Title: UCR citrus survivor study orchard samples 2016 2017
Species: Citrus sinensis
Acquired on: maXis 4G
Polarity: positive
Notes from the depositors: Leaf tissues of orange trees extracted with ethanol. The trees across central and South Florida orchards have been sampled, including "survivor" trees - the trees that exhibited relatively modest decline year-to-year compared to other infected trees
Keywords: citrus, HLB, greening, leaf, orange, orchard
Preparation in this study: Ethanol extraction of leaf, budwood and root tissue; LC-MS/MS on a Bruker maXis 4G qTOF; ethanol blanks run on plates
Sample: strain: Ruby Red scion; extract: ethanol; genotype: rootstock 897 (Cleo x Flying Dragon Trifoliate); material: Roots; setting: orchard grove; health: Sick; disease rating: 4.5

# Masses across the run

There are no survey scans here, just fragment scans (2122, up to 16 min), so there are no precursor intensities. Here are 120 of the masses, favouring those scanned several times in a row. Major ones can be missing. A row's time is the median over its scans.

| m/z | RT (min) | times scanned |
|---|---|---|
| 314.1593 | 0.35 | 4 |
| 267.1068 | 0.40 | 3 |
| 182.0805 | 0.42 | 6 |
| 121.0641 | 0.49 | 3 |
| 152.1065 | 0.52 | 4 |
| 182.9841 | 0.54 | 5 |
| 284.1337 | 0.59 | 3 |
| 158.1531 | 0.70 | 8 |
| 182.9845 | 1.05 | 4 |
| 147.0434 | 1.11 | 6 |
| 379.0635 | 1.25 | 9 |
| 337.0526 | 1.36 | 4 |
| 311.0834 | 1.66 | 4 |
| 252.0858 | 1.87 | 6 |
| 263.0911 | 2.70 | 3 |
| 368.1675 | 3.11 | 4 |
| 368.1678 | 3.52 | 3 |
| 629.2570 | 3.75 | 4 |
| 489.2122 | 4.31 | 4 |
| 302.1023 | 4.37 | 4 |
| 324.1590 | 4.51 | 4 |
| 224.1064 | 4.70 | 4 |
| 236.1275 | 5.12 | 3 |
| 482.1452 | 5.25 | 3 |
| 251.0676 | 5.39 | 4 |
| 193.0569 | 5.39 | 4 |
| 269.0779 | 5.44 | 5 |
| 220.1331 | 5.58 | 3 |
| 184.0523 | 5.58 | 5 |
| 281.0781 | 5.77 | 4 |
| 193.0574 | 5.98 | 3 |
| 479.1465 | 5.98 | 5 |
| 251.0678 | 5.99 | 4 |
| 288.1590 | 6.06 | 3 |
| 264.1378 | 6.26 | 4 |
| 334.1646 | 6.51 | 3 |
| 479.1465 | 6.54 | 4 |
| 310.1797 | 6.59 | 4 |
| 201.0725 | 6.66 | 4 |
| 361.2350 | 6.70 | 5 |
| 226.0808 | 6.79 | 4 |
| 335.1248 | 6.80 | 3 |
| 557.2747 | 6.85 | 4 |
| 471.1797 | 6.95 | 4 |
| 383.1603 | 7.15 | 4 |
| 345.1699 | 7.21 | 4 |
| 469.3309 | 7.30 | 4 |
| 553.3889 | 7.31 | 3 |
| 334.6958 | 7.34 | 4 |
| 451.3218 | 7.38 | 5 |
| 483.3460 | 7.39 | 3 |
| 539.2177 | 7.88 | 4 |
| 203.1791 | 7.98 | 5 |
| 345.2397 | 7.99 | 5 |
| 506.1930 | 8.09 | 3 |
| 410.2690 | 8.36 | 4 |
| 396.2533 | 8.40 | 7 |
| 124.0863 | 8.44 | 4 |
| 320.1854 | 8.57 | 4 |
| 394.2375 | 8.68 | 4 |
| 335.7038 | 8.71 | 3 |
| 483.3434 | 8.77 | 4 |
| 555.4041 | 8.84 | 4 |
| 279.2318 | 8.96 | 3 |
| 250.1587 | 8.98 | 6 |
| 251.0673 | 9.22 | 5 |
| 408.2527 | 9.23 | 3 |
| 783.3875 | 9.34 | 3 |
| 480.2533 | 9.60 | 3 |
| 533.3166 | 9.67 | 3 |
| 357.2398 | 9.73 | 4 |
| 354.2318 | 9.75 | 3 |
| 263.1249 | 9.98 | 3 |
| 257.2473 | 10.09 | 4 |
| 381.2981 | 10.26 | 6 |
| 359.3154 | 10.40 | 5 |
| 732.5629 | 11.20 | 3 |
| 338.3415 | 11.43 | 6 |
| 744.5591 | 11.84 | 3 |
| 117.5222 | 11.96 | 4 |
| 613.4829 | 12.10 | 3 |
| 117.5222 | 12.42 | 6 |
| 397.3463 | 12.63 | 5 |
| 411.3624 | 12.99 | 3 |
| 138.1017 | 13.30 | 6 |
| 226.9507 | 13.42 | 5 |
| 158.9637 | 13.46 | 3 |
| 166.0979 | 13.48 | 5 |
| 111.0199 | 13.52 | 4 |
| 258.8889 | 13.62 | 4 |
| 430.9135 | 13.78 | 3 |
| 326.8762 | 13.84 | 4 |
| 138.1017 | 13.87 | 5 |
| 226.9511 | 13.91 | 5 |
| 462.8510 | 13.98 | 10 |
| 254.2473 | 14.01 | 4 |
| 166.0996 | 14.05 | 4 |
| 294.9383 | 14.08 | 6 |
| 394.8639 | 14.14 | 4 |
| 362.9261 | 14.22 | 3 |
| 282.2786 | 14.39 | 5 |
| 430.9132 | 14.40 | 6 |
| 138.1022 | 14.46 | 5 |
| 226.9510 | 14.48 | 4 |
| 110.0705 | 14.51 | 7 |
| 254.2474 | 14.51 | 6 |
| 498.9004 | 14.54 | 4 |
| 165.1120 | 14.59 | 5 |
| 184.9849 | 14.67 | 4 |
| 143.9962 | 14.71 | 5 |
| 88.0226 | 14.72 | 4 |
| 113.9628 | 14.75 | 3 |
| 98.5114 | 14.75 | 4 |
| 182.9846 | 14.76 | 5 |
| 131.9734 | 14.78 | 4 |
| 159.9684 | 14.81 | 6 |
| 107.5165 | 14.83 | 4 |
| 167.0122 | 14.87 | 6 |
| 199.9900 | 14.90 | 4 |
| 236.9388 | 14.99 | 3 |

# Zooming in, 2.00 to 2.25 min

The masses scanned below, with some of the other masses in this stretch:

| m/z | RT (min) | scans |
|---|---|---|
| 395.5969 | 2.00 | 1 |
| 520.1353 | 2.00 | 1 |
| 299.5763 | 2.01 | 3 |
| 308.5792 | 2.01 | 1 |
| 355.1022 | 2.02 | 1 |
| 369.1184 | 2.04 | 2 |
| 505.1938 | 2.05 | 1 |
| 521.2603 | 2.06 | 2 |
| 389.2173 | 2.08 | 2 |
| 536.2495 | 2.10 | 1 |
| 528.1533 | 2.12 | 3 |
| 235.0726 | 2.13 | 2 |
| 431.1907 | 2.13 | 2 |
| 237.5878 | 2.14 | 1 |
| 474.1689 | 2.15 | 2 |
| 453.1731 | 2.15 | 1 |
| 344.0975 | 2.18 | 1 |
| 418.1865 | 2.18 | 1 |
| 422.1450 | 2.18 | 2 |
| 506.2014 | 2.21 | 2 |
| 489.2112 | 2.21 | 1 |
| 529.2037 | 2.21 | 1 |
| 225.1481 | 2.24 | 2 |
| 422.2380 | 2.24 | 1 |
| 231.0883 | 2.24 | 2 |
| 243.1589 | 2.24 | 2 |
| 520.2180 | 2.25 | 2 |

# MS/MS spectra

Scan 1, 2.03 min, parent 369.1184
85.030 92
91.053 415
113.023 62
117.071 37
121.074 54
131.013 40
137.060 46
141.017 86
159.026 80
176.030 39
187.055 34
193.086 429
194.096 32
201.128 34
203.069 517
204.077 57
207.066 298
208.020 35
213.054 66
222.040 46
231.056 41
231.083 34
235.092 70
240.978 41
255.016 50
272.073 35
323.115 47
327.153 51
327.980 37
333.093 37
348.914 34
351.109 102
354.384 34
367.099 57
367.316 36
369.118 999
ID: Tentative composition C17H21O9+.
Peaks:
  369.118 C17H21O9+ (precursor)
  351.109 C17H19O8+ loss of H2O
  333.093 C17H17O7+ loss of 2 H2O
  231.083 C10H15O6+ loss of C7H6O3
  207.066 C11H11O4+ loss of C6H10O5
  203.069 C12H11O3+ loss of C5H10O6
  201.128 C14H17O+ loss of C3H4O8
  193.086 C11H13O3+ loss of C6H8O6
  141.017 C6H5O4+
  137.060 C8H9O2+
  113.023 C5H5O3+
  91.053 C7H7+

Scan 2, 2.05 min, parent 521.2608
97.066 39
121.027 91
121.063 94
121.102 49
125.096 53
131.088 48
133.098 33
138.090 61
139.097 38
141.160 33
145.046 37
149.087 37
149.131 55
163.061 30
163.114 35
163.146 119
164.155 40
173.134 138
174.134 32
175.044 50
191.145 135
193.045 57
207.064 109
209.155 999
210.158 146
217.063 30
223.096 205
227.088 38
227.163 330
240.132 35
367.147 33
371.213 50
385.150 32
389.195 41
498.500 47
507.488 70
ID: Tentative composition C24H41O12+. A better scan would help confirm this.

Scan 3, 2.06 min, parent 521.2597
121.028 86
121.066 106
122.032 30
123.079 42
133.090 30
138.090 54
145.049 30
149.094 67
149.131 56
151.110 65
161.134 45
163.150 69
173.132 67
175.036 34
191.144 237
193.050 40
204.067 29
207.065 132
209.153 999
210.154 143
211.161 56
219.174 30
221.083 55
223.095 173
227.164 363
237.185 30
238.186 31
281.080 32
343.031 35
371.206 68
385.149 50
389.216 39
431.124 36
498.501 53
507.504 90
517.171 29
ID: C24H41O12+; most likely C24H40O12 as [M+H]+. No structure assigned.
Peaks:
  371.206 C19H31O7+ loss of C5H10O5
  227.164 C13H23O3+
  223.095 C12H15O4+
  209.153 C13H21O2+
  207.065 C11H11O4+
  191.144 C13H19O+
  173.132 C13H17+
  151.110 C10H15O+
  149.131 C11H17+
  123.079 C8H11O+
  121.066 C8H9O+
  121.028 C7H5O2+

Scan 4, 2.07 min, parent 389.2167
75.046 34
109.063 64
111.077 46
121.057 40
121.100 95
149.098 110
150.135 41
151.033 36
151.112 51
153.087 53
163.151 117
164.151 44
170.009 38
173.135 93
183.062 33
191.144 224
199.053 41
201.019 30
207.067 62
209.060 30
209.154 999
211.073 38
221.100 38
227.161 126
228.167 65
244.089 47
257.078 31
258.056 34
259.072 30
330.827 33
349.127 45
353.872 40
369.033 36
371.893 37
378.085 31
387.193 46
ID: C19H33O8+; most likely C19H32O8 as [M+H]+. No structure assigned.
Peaks:
  227.161 C13H23O3+ loss of C6H10O5
  209.154 C13H21O2+ loss of C6H12O6
  151.112 C10H15O+
  121.100 C9H13+
  109.063 C7H9O+

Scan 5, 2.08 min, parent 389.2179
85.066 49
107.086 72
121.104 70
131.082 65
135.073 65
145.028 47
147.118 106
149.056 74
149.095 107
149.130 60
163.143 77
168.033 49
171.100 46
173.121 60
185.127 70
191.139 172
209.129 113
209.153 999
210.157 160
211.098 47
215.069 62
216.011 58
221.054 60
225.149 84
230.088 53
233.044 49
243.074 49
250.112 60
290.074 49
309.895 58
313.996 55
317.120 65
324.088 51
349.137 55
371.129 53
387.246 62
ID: C19H33O8+; most likely C19H32O8 as [M+H]+. No structure assigned.
Peaks:
  317.120 C14H21O8+ loss of C5H12
  225.149 C13H21O3+ loss of C6H12O5
  209.153 C13H21O2+ loss of C6H12O6
  171.100 C9H15O3+
  149.130 C11H17+
  149.095 C10H13O+
  145.028 C9H5O2+
  107.086 C8H11+

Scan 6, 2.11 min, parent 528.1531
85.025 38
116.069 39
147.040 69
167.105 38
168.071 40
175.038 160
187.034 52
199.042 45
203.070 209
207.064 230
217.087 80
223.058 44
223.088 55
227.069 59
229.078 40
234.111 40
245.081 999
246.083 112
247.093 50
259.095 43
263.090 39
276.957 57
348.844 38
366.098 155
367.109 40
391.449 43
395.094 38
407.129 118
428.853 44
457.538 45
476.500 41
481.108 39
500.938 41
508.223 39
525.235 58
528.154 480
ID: C23H30NO11S+; most likely C23H29NO11S as [M+H]+. No structure assigned. A better scan would help confirm this.
Peaks:
  528.154 C23H30NO11S+ (precursor)
  407.129 C20H23O9+ loss of C3H7NO2S
  366.098 C17H20NO6S+ loss of C6H10O5
  259.095 C15H15O4+
  234.111 C13H16NO3+
  227.069 C14H11O3+
  217.087 C10H17O3S+
  207.064 C11H11O4+
  203.070 C12H11O3+
  175.038 C10H7O3+
Candidates for C23H29NO11S [M+H]+, with the chance of each:
  CC1(C)Oc2ccc3ccc(=O)oc3c2C(SCC(N)C(=O)O)C1OC1OC(CO)C(O)C(O)C1O (in silico): 14%
  something else: 86%

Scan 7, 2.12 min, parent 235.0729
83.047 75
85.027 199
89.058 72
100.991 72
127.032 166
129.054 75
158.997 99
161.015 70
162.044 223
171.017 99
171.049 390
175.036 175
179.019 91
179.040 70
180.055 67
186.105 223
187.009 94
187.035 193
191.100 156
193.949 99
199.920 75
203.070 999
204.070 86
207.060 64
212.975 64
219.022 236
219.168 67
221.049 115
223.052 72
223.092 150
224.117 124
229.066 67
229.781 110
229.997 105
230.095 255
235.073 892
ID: Tentative composition C14H12NaO2+. Some main peaks are unassigned, so the spectrum may be mixed.

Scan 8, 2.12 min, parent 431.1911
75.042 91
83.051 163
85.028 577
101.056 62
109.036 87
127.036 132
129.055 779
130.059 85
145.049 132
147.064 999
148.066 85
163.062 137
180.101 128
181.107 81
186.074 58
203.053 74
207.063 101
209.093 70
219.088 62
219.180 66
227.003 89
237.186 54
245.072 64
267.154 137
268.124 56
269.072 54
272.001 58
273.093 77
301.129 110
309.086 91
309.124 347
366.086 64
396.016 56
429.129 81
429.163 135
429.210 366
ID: Tentative composition C20H31O10+.
Peaks:
  301.129 C14H21O7+ loss of C6H10O3
  273.093 C12H17O7+ loss of C8H14O3
  207.063 C11H11O4+
  203.053 C8H11O6+
  181.107 C7H17O5+
  147.064 C6H11O4+
  145.049 C6H9O4+
  129.055 C6H9O3+
  85.028 C4H5O2+

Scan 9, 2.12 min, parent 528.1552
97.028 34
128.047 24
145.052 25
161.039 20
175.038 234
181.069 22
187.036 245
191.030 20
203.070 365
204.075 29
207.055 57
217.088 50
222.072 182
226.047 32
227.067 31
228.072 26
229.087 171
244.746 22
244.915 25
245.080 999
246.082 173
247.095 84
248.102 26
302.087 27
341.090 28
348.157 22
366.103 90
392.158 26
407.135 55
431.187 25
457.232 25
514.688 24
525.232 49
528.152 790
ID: Tentative composition C23H30NO11S+. A better scan would help confirm this.
Peaks:
  528.152 C23H30NO11S+ (precursor)
  247.095 C14H15O4+
  245.080 C14H13O4+
  217.088 C10H17O3S+
  203.070 C12H11O3+
  175.038 C10H7O3+

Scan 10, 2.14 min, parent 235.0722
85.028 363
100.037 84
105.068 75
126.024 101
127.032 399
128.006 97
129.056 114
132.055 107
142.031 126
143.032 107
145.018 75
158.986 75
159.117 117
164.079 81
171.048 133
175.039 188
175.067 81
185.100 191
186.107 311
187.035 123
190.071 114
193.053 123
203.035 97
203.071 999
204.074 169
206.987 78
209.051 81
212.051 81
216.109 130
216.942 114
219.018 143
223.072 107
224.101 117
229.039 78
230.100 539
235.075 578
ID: Small ions: 85.028 C4H5O2+.

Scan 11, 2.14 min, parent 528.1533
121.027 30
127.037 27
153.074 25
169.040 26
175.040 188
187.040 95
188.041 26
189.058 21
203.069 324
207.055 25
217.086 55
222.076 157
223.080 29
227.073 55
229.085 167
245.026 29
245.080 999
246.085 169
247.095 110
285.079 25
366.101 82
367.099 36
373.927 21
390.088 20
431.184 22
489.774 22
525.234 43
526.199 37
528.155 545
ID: C23H30NO11S+; most likely C23H29NO11S as [M+H]+. No structure assigned. A better scan would help confirm this.
Peaks:
  528.155 C23H30NO11S+ (precursor)
  247.095 C14H15O4+
  245.080 C14H13O4+
  229.085 C14H13O3+
  227.073 C11H15O3S+
  222.076 C11H12NO4+
  217.086 C13H13O3+
  203.069 C12H11O3+
  187.040 C8H11O3S+
  175.040 C7H11O3S+
Candidates for C23H29NO11S [M+H]+, with the chance of each:
  CC1(C)Oc2ccc3ccc(=O)oc3c2C(SCC(N)C(=O)O)C1OC1OC(CO)C(O)C(O)C1O (in silico): 14%
  something else: 86%

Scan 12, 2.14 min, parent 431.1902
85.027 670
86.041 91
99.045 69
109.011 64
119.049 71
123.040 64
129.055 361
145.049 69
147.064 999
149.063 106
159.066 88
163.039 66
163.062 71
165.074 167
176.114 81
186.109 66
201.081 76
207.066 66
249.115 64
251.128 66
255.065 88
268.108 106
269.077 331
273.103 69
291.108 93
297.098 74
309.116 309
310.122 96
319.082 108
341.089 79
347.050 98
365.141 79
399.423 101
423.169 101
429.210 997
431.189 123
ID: Tentative composition C20H31O10+. A better scan would help confirm this.

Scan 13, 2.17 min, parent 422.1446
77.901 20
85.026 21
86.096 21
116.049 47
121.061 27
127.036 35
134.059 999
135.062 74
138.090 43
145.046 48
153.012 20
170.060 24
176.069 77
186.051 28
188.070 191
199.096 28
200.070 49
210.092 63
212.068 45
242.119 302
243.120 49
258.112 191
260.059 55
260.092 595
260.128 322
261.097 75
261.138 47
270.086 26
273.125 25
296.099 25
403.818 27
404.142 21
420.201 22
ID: Tentative composition C20H24NO9+. A better scan would help confirm this.
Peaks:
  260.128 C15H18NO3+ loss of C5H6O6
  260.092 C14H14NO4+ loss of C6H10O5
  258.112 C15H16NO3+ loss of C5H8O6
  242.119 C15H16NO2+ loss of C5H8O7
  210.092 C14H12NO+
  200.070 C12H10NO2+
  188.070 C11H10NO2+
  176.069 C10H10NO2+
  138.090 C8H12NO+
  134.059 C8H8NO+
  116.049 C8H6N+

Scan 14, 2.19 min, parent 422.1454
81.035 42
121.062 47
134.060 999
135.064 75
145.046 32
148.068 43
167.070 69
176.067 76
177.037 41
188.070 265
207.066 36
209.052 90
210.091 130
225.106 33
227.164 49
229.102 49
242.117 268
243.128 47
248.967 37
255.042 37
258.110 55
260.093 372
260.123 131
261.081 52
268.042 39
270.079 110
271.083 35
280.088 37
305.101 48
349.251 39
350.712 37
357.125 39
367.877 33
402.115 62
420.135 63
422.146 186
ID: Tentative composition C20H24NO9+. A better scan would help confirm this.
Peaks:
  422.146 C20H24NO9+ (precursor)
  305.101 C16H17O6+ loss of C4H7NO3
  270.079 C8H16NO9+ loss of C12H8
  258.110 C15H16NO3+ loss of C5H8O6
  242.117 C15H16NO2+ loss of C5H8O7
  229.102 C18H13+
  210.091 C14H12NO+
  188.070 C11H10NO2+
  167.070 C9H11O3+
  134.060 C8H8NO+

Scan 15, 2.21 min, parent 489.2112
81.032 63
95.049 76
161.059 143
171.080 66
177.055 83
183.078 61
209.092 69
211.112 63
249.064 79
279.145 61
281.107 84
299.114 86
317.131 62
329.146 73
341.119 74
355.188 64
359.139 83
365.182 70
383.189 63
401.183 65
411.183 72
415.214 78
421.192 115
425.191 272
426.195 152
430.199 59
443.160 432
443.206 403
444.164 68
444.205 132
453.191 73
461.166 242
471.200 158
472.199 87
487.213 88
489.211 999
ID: Tentative composition C26H33O9+.

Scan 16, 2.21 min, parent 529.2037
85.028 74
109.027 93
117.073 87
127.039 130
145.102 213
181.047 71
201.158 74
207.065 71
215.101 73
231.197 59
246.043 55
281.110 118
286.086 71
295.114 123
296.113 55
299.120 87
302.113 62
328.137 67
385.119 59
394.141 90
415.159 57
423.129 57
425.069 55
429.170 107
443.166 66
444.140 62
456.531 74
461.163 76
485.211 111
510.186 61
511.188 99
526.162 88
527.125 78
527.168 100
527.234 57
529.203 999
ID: Tentative composition C26H34NaO10+. A better scan would help confirm this.
Peaks:
  529.203 C26H34NaO10+ (precursor)
  511.188 C26H32NaO9+ loss of H2O
  485.211 C25H34NaO8+ loss of CO2
  423.129 C20H23O10+ loss of C6H11Na
  215.101 C12H16NaO2+
  207.065 C11H11O4+
  145.102 C11H13+
  127.039 C6H7O3+
  85.028 C4H5O2+

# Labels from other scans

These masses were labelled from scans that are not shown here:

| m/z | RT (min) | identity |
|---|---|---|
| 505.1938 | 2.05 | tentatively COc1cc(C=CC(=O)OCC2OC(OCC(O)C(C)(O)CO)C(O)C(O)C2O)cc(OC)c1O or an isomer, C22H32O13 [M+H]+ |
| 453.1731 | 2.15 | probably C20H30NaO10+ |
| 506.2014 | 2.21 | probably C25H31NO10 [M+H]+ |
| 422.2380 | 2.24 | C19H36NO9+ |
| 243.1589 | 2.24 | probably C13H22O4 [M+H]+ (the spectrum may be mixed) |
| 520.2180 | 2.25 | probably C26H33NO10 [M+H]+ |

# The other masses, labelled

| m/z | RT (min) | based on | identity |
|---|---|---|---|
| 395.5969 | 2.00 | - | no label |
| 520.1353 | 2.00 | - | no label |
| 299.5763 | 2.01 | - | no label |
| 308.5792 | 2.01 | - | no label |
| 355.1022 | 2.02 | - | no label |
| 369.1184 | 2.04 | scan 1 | tentatively C17H21O9+ |
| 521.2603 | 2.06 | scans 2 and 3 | probably C24H40O12 [M+H]+ |
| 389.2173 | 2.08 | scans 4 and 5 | probably C19H32O8 [M+H]+ |
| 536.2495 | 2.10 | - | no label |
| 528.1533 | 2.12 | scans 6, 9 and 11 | probably C23H29NO11S [M+H]+ |
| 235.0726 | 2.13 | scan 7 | tentatively C14H12NaO2+ (the spectrum may be mixed) |
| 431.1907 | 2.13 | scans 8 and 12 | tentatively C20H31O10+ |
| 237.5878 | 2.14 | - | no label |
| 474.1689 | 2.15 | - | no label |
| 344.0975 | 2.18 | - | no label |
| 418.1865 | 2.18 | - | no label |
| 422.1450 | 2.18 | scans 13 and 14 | tentatively C20H24NO9+ |
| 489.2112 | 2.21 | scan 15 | tentatively C26H33O9+ |
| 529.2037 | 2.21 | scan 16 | tentatively C26H34NaO10+ |
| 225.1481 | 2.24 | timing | probably [M+H-H2O]+ of the molecule that gives 243.1589 (C13H22O4) |
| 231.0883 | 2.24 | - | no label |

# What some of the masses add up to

- At 2.24 min, 2 masses probably come from one molecule, C13H22O4: 243.1589 [M+H]+ and 225.1481 [M+H-H2O]+.